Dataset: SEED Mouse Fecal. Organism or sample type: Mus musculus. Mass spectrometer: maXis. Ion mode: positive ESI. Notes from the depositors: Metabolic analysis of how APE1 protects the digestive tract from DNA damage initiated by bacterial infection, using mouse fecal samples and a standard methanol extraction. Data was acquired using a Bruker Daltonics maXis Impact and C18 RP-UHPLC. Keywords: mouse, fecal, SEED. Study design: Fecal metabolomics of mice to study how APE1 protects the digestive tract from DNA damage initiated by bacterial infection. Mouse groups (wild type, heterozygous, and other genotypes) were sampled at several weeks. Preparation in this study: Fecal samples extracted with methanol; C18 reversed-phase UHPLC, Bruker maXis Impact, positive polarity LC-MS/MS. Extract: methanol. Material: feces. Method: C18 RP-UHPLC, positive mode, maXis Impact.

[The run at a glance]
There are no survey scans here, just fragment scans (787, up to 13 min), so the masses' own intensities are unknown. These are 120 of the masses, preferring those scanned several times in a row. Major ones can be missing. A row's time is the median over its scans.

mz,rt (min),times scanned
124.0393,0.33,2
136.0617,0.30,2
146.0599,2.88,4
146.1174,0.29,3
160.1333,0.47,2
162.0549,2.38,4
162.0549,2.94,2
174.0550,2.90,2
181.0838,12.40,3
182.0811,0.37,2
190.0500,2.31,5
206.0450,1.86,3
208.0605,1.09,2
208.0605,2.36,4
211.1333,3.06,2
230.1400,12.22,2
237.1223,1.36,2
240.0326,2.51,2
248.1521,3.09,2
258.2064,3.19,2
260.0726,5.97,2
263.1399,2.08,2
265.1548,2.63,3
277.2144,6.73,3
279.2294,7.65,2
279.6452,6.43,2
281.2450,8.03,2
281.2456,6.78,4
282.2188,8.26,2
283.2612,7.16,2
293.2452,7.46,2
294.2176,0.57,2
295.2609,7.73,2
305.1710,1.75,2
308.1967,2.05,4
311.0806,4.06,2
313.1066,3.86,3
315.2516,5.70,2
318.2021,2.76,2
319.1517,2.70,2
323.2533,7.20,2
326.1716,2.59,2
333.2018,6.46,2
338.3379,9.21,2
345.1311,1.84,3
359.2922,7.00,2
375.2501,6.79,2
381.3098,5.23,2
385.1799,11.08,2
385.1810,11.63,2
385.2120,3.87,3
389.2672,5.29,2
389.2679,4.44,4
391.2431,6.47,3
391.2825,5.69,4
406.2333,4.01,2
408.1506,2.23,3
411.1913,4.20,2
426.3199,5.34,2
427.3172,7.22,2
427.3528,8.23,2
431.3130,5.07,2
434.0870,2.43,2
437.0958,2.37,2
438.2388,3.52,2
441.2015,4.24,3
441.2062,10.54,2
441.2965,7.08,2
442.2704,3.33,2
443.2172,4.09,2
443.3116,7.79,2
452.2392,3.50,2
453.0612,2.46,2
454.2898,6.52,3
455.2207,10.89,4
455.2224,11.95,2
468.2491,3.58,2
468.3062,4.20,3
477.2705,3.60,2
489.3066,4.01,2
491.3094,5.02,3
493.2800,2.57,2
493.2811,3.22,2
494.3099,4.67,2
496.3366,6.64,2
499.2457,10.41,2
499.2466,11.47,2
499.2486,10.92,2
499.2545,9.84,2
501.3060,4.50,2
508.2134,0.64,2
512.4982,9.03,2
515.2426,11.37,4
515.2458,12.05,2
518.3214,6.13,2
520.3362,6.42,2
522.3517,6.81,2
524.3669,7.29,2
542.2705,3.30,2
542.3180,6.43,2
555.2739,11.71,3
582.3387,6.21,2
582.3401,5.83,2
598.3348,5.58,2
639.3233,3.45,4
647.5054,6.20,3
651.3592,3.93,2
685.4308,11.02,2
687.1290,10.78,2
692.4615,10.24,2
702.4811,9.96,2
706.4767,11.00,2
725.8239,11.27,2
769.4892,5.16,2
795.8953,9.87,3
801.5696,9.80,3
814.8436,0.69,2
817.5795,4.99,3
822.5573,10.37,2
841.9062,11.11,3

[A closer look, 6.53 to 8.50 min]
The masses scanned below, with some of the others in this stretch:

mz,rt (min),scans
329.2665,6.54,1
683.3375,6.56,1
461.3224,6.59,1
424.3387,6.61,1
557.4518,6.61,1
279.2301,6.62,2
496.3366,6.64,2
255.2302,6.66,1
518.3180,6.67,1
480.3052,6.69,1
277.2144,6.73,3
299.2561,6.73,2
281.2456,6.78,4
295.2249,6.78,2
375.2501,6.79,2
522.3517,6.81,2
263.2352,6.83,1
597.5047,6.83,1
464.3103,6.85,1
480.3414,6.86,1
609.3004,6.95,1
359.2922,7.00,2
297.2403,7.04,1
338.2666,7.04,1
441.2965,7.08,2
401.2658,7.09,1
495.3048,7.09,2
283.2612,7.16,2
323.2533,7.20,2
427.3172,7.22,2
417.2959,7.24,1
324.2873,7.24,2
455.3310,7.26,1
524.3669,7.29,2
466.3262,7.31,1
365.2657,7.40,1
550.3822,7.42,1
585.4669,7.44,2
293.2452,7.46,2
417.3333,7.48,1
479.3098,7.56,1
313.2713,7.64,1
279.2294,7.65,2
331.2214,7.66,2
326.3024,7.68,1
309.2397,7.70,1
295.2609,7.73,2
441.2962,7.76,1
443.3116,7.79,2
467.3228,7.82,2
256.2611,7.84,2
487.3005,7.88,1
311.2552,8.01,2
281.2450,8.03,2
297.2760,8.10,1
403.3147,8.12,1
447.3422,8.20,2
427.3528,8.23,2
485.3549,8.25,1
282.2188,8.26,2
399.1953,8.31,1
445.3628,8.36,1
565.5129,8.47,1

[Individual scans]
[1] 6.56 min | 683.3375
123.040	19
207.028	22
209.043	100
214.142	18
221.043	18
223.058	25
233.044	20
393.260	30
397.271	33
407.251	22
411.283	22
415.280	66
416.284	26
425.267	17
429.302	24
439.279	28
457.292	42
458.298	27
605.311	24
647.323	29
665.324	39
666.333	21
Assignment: Neutral losses: H2O to 665.324. Candidate ion formulas, none certain: C36H52NaO11+ 0.54; C33H51N2O13+ 0.16. The first would be C36H52O11 as [M+Na]+. Under C36H52NaO11+: assigned product ions: 665.324 C36H50NaO10+, 429.302 C27H41O4+, 207.028 C10H7O5+, 123.040 C5H8NaO2+.

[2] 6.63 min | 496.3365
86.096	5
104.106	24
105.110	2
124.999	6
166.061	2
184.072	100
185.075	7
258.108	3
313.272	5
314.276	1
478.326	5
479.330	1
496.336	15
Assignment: Assigned ions: 478.326 C24H49NO6P+, 313.272 C19H37O3+, 184.072 C5H15NO4P+, 124.999 C2H6O4P+, 104.106 C5H14NO+, 86.096 C5H12N+. Level 3: LPC 16:0 | C24H50NO7P | [M+H]+. Branching and the place of the chain on the backbone are not determined.

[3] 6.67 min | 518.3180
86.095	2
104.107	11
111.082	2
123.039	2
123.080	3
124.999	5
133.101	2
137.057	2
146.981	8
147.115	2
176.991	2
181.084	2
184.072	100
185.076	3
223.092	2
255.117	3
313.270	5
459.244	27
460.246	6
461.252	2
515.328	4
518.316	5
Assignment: Elutes with scan 2, and the two masses fit one molecule, C24H50NO7P, as [M+H]+ there and [M+Na]+ here. The ion is then C24H50NNaO7P+.

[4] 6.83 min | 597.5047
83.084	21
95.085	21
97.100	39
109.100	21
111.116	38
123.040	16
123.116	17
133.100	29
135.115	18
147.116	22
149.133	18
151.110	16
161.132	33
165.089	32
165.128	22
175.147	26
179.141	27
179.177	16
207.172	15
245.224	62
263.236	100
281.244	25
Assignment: Ion formula C36H69O6+; adduct and structure open. (p = 0.90)

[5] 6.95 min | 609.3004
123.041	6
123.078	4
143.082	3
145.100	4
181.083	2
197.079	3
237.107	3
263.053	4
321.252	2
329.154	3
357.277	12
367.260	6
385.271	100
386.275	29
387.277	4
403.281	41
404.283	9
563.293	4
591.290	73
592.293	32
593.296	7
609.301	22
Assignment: Neutral losses: H2O to 591.290. Candidate ion formulas, none certain: C30H45N2O11+ 0.58; C37H41N2O6+ 0.17. The first would be C30H44N2O11 as [M+H]+. Under C30H45N2O11+: fragments: 591.290 C30H43N2O10+, 263.053 C13H11O6+, 123.041 C2H7N2O4+.

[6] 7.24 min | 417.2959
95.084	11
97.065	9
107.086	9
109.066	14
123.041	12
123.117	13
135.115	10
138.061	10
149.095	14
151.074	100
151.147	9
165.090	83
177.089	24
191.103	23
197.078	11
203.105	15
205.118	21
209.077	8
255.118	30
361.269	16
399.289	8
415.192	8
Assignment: By mass alone: 107.086 C8H11+. Candidate ion formulas, none certain: C21H41N2O6+ 0.08.

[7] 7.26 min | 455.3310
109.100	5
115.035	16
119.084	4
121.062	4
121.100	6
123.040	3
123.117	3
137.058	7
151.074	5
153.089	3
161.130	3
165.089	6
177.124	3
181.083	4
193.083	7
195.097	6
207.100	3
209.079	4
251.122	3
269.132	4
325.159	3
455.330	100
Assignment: Best ion formula, uncertain: C24H48NaO6+. A better scan would help confirm this. (p = 0.77)

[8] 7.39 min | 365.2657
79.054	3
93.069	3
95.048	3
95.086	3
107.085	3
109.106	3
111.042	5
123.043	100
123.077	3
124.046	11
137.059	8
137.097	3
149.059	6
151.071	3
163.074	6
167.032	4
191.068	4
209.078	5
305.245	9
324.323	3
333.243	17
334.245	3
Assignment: Best ion formula, uncertain: C22H37O4+. A better scan would help confirm this. (p = 0.89)

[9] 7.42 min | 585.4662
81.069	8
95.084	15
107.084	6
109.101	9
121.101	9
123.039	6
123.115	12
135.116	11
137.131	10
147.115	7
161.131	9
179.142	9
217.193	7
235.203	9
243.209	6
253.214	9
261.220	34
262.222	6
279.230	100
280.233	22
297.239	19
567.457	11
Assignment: Neutral losses: H2O to 567.457. Best ion formula, uncertain: C34H65O7+.

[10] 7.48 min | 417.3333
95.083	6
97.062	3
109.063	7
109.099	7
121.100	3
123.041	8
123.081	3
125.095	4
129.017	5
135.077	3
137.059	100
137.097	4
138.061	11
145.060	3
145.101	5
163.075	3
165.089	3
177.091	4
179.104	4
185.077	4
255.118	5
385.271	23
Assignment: Fragments: 145.101 C11H13+, 137.059 C8H9O2+, 109.099 C8H13+, 109.063 C7H9O+, 95.083 C7H11+. Best ion formula, uncertain: C27H45O3+. (p = 0.80)

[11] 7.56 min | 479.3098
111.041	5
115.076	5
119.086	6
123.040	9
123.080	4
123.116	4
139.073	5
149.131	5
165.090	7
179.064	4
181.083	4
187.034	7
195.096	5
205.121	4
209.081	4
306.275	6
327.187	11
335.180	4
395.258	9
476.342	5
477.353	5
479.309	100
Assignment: Candidate ion formulas, none certain: C26H43N2O6+ 0.43.

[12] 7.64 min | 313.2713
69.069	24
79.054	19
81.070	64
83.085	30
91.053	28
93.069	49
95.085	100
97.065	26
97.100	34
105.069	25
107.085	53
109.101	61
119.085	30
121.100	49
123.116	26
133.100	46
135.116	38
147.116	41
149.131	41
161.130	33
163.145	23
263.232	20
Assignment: Best ion formula, uncertain: C19H37O3+. (p = 0.54)

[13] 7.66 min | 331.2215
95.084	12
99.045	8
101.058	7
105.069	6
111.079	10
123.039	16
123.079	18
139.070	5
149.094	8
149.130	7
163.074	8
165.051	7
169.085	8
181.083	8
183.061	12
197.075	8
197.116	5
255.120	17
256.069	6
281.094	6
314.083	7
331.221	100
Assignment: Best ion formula, uncertain: C21H31O3+. A better scan would help confirm this. (p = 0.70).
Chance of each structure for C21H30O3 [M+H]+:
6beta-hydroxyprogesterone, CC(=O)C1CCC2C3CC(O)C4=CC(=O)CCC4(C)C3CCC12C (22%)
not listed (78%)

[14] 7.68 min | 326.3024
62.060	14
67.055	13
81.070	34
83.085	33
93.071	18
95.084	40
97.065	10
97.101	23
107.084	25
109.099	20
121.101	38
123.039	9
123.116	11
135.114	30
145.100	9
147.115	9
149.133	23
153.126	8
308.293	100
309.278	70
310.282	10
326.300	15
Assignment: Neutral losses: NH3 to 309.278, H2O to 308.293. Fragment formulas: 309.278 C20H37O2+, 308.293 C20H38NO+, 121.101 C9H13+, 95.084 C7H11+. A weak lead: NAE 18:1, C20H39NO2, [M+H]+. (p = 0.51)

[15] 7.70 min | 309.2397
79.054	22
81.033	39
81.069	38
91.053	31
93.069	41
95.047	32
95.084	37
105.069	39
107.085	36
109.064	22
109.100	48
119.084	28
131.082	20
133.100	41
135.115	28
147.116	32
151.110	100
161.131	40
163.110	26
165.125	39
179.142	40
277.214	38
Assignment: Assigned ions: 179.142 C12H19O+, 161.131 C12H17+, 151.110 C10H15O+, 133.100 C10H13+, 109.100 C8H13+, 93.069 C7H9+. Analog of FA 18:3;O; mass difference +14.0157, +CH2. (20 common, 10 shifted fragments) Formula C19H32O3, [M+H]+. The scaffold is a hypothesis.

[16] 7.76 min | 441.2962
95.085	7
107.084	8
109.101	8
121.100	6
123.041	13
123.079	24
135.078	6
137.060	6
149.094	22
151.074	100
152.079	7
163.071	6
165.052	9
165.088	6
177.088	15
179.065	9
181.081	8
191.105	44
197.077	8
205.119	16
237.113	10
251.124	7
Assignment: Fragment formulas: 237.113 C13H17O4+, 205.119 C13H17O2+, 191.105 C12H15O2+, 177.088 C11H13O2+, 151.074 C9H11O2+, 149.094 C10H13O+. Ion formula C28H41O4+; adduct and structure open. (p = 0.99). Likely class: Prenol lipids.
Chance of each structure for C28H40O4 [M+H]+:
13'-carboxy-gamma-tocotrienol, CC(=CCCC(C)=CCCC1(C)CCc2cc(O)c(C)c(C)c2O1)CCC=C(C)C(=O)O (32%)
CC(=CCCC(C)=CCCC1(C)CCc2c(C)c(O)cc(C)c2O1)CCC=C(C)C(=O)O (5%)
not listed (63%)

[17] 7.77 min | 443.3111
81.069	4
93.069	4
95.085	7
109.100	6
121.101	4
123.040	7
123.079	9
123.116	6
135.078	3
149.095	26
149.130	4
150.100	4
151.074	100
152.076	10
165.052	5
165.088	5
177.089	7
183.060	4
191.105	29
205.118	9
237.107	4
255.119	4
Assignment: [M+H]+ of C28H42O4; a weak lead is CC(=CCCC1(C)CCc2c(C)c(O)cc(C)c2O1)CCC=C(C)CCCC(C)C(=O)O or something close to it. (p = 0.51). Likely class: Prenol lipids.
Chance of each structure for C28H42O4 [M+H]+:
CC(=CCCC1(C)CCc2c(C)c(O)cc(C)c2O1)CCC=C(C)CCCC(C)C(=O)O (8%)
COc1cc(C)c2c(c1)CCC(C)(CCC=C(C)CCC=C(C)CCCC(C)C(=O)O)O2 (8%)
CC(=CCCC1(C)CCc2cc(O)c(C)c(C)c2O1)CCC=C(C)CCCC(C)C(=O)O (in silico) (7%)
COC(=O)C(C)CCCC(C)=CCCC(C)=CCCC1(C)CCc2cc(O)cc(C)c2O1 (4%)
not listed (73%)

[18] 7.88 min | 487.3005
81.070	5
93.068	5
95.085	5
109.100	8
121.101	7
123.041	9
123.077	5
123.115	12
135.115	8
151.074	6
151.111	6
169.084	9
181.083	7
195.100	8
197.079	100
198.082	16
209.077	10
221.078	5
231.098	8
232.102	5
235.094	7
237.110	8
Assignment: Assigned ions: 209.077 C11H13O4+, 197.079 C10H13O4+, 123.115 C9H15+. Ion formula C29H43O6+; adduct and structure open. (p = 1.00) Likely class: Prenol lipids.

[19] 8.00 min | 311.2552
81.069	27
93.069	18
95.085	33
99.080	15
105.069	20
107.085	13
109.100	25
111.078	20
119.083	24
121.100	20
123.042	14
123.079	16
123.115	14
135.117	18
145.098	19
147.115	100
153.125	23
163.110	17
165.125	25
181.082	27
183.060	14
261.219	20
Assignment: A weak lead: FA 18:2;O methyl ester, C19H34O3, [M+H]+. (p = 0.54)

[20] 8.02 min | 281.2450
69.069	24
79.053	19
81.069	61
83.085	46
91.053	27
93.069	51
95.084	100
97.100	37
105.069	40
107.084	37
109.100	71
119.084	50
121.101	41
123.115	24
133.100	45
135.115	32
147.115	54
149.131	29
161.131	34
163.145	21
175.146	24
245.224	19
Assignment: Neutral losses: 2 H2O to 245.224. Ion formula C18H33O2+; adduct and structure open. (p = 0.97) Likely class: Fatty Acyls. A better scan would help confirm this.

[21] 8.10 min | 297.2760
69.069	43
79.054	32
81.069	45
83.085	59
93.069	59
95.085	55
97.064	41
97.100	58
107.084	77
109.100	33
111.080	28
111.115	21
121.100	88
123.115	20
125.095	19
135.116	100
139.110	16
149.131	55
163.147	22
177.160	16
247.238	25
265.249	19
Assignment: Neutral losses: CH4O to 265.249. A weak lead: FA 18:1 methyl ester, C19H36O2, [M+H]+. (p = 0.55)

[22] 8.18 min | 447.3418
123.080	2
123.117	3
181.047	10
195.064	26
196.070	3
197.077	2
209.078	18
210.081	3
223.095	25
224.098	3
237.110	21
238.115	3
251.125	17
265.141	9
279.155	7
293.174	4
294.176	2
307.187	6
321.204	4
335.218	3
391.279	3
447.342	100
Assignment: Neutral losses: C4H8 to 391.279. Best ion formula, uncertain: C26H48NaO4+. A better scan would help confirm this. (p = 0.80).
Chance of each structure for C26H48O4 [M+Na]+:
DINCH, CC(C)CCCCCCOC(=O)C1CCCCC1C(=O)OCCCCCCC(C)C (17%)
not listed (83%)

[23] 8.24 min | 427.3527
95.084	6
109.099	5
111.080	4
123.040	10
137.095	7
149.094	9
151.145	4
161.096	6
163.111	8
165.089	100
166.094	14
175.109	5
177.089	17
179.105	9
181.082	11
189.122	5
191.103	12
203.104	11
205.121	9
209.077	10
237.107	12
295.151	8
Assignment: Likely formula C29H46O2 ([M+H]+, ion C29H47O2+). A better scan would help confirm this. (p = 0.72).
Chance of each structure for C29H46O2 [M+H]+:
CC(C)=CCCC(C)=CCCC(C)CCCC1(C)CCc2c(C)c(O)c(C)c(C)c2O1 (10%)
Cc1c(C)c2c(c(C)c1O)CCC(C)(CCCC(C)CC=CC(C)C=CCC(C)C)O2 (3%)
not listed (87%)

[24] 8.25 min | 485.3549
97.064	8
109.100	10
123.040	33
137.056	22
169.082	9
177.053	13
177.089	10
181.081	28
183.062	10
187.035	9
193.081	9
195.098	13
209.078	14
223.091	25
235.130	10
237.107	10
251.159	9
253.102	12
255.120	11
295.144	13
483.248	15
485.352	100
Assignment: Best ion formula, uncertain: C29H50NaO4+. This ion alone may not settle the call. (p = 0.61)

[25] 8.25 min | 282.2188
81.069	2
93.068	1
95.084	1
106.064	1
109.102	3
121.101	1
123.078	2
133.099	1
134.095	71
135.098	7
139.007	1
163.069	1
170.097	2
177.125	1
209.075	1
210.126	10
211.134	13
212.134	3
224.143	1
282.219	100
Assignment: Tentatively N-phenyl-4-(2,4,4-trimethylpentan-2-yl)aniline, CC(C)(C)CC(C)(C)c1ccc(Nc2ccccc2)cc1 (C20H27N, [M+H]+). (p = 0.56).
Chance of each structure for C20H27N [M+H]+:
N-phenyl-4-(2,4,4-trimethylpentan-2-yl)aniline, CC(C)(C)CC(C)(C)c1ccc(Nc2ccccc2)cc1 (56%)
DBDPA, CC(C)(C)c1ccc(Nc2ccc(C(C)(C)C)cc2)cc1 (10%)
4-(2-methylheptan-2-yl)-N-phenylaniline, CCCCCC(C)(C)c1ccc(Nc2ccccc2)cc1 (6%)
not listed (28%)

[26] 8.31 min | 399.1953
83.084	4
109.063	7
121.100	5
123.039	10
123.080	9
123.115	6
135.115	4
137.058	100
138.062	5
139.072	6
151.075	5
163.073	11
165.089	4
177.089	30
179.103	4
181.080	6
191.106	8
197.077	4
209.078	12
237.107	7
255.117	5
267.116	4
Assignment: Candidate ion formulas, none certain: C15H31N2O10+ 0.21.

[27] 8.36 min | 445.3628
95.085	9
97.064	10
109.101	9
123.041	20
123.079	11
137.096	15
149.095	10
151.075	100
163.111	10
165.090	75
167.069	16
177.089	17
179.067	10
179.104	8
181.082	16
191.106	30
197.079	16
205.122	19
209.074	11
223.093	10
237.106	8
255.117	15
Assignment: Best ion formula, uncertain: C29H49O3+. A better scan would help confirm this. (p = 0.86)

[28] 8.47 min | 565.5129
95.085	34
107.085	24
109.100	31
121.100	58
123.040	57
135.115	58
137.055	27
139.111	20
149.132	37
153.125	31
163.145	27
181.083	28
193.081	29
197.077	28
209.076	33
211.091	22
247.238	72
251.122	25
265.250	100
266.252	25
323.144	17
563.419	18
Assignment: Ion formula C36H69O4+; adduct and structure open. (p = 0.93) Likely class: Fatty Acyls. A better scan would help confirm this.

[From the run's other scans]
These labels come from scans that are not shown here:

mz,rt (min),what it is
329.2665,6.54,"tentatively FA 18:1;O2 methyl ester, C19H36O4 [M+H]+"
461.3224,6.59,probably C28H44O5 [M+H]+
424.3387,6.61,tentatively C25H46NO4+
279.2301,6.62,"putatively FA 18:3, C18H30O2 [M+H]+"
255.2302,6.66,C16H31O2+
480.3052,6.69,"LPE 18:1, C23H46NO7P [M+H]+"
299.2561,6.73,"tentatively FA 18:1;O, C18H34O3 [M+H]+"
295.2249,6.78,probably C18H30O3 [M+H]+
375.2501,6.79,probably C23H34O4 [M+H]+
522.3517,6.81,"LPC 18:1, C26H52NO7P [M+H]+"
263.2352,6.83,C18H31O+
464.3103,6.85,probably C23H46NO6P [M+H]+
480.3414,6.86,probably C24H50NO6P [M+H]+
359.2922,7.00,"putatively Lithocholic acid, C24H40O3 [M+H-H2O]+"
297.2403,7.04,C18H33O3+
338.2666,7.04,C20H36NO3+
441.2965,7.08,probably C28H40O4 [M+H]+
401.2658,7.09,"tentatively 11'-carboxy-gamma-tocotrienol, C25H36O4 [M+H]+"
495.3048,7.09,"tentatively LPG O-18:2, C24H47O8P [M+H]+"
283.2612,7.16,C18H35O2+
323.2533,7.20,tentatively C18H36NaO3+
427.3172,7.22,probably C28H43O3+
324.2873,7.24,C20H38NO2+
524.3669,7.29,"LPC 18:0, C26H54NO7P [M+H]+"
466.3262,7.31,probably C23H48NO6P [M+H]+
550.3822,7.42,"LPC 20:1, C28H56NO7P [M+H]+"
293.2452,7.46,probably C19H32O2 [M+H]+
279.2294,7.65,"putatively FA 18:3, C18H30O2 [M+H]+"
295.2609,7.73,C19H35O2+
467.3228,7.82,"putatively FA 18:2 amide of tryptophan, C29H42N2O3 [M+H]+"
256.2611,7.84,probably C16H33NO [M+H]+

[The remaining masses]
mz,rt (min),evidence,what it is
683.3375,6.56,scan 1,not assigned
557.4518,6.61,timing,probably [2M+H]+ of the molecule that gives 279.2301 (putatively FA 18:3)
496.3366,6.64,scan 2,"LPC 16:0, C24H50NO7P [M+H]+"
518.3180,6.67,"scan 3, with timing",probably [M+Na]+ of the molecule that gives 496.3366 (LPC 16:0)
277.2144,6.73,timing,probably [M+H-H2O]+ of the molecule that gives 295.2249 (C18H30O3)
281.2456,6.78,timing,probably [M+H-H2O]+ of the molecule that gives 299.2561 (tentatively FA 18:1;O)
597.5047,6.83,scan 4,C36H69O6+
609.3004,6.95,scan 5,not assigned
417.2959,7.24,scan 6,not assigned
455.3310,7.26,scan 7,tentatively C24H48NaO6+
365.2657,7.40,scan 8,tentatively C22H37O4+
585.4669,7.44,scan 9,tentatively C34H65O7+
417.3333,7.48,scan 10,tentatively C27H45O3+
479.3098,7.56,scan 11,not assigned
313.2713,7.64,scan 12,tentatively C19H37O3+
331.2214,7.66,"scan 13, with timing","tentatively C21H31O3+, though it may just be [M+Na]+ of the molecule that gives 309.2397 (C19H32O3)"
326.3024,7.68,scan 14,"tentatively NAE 18:1, C20H39NO2 [M+H]+"
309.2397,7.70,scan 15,probably C19H32O3 [M+H]+
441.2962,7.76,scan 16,C28H41O4+
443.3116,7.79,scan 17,"tentatively CC(=CCCC1(C)CCc2c(C)c(O)cc(C)c2O1)CCC=C(C)CCCC(C)C(=O)O or an isomer, C28H42O4 [M+H]+"
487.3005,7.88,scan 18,C29H43O6+
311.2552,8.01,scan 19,"tentatively FA 18:2;O methyl ester, C19H34O3 [M+H]+"
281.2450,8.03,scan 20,probably C18H33O2+
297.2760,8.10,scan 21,"tentatively FA 18:1 methyl ester, C19H36O2 [M+H]+"
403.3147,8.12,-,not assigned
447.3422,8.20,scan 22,tentatively C26H48NaO4+
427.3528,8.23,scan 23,probably C29H46O2 [M+H]+
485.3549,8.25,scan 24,tentatively C29H50NaO4+
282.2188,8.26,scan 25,"tentatively N-phenyl-4-(2,4,4-trimethylpentan-2-yl)aniline, C20H27N [M+H]+, usually a lab contaminant"
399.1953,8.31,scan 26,not assigned
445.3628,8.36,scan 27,tentatively C29H49O3+
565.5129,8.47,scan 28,probably C36H69O4+

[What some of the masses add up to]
- At 6.62 min, 2 masses probably come from one molecule, putatively FA 18:3 (C18H30O2): 279.2301 [M+H]+ and 557.4518 [2M+H]+.
- At 6.64 min, 2 masses probably come from one molecule, LPC 16:0 (C24H50NO7P): 496.3366 [M+H]+ and 518.3180 [M+Na]+.
- At 6.73 min, 2 masses probably come from one molecule, tentatively FA 18:1;O (C18H34O3): 299.2561 [M+H]+ and 281.2456 [M+H-H2O]+.
- At 6.78 min, 2 masses probably come from one molecule, C18H30O3: 295.2249 [M+H]+ and 277.2144 [M+H-H2O]+.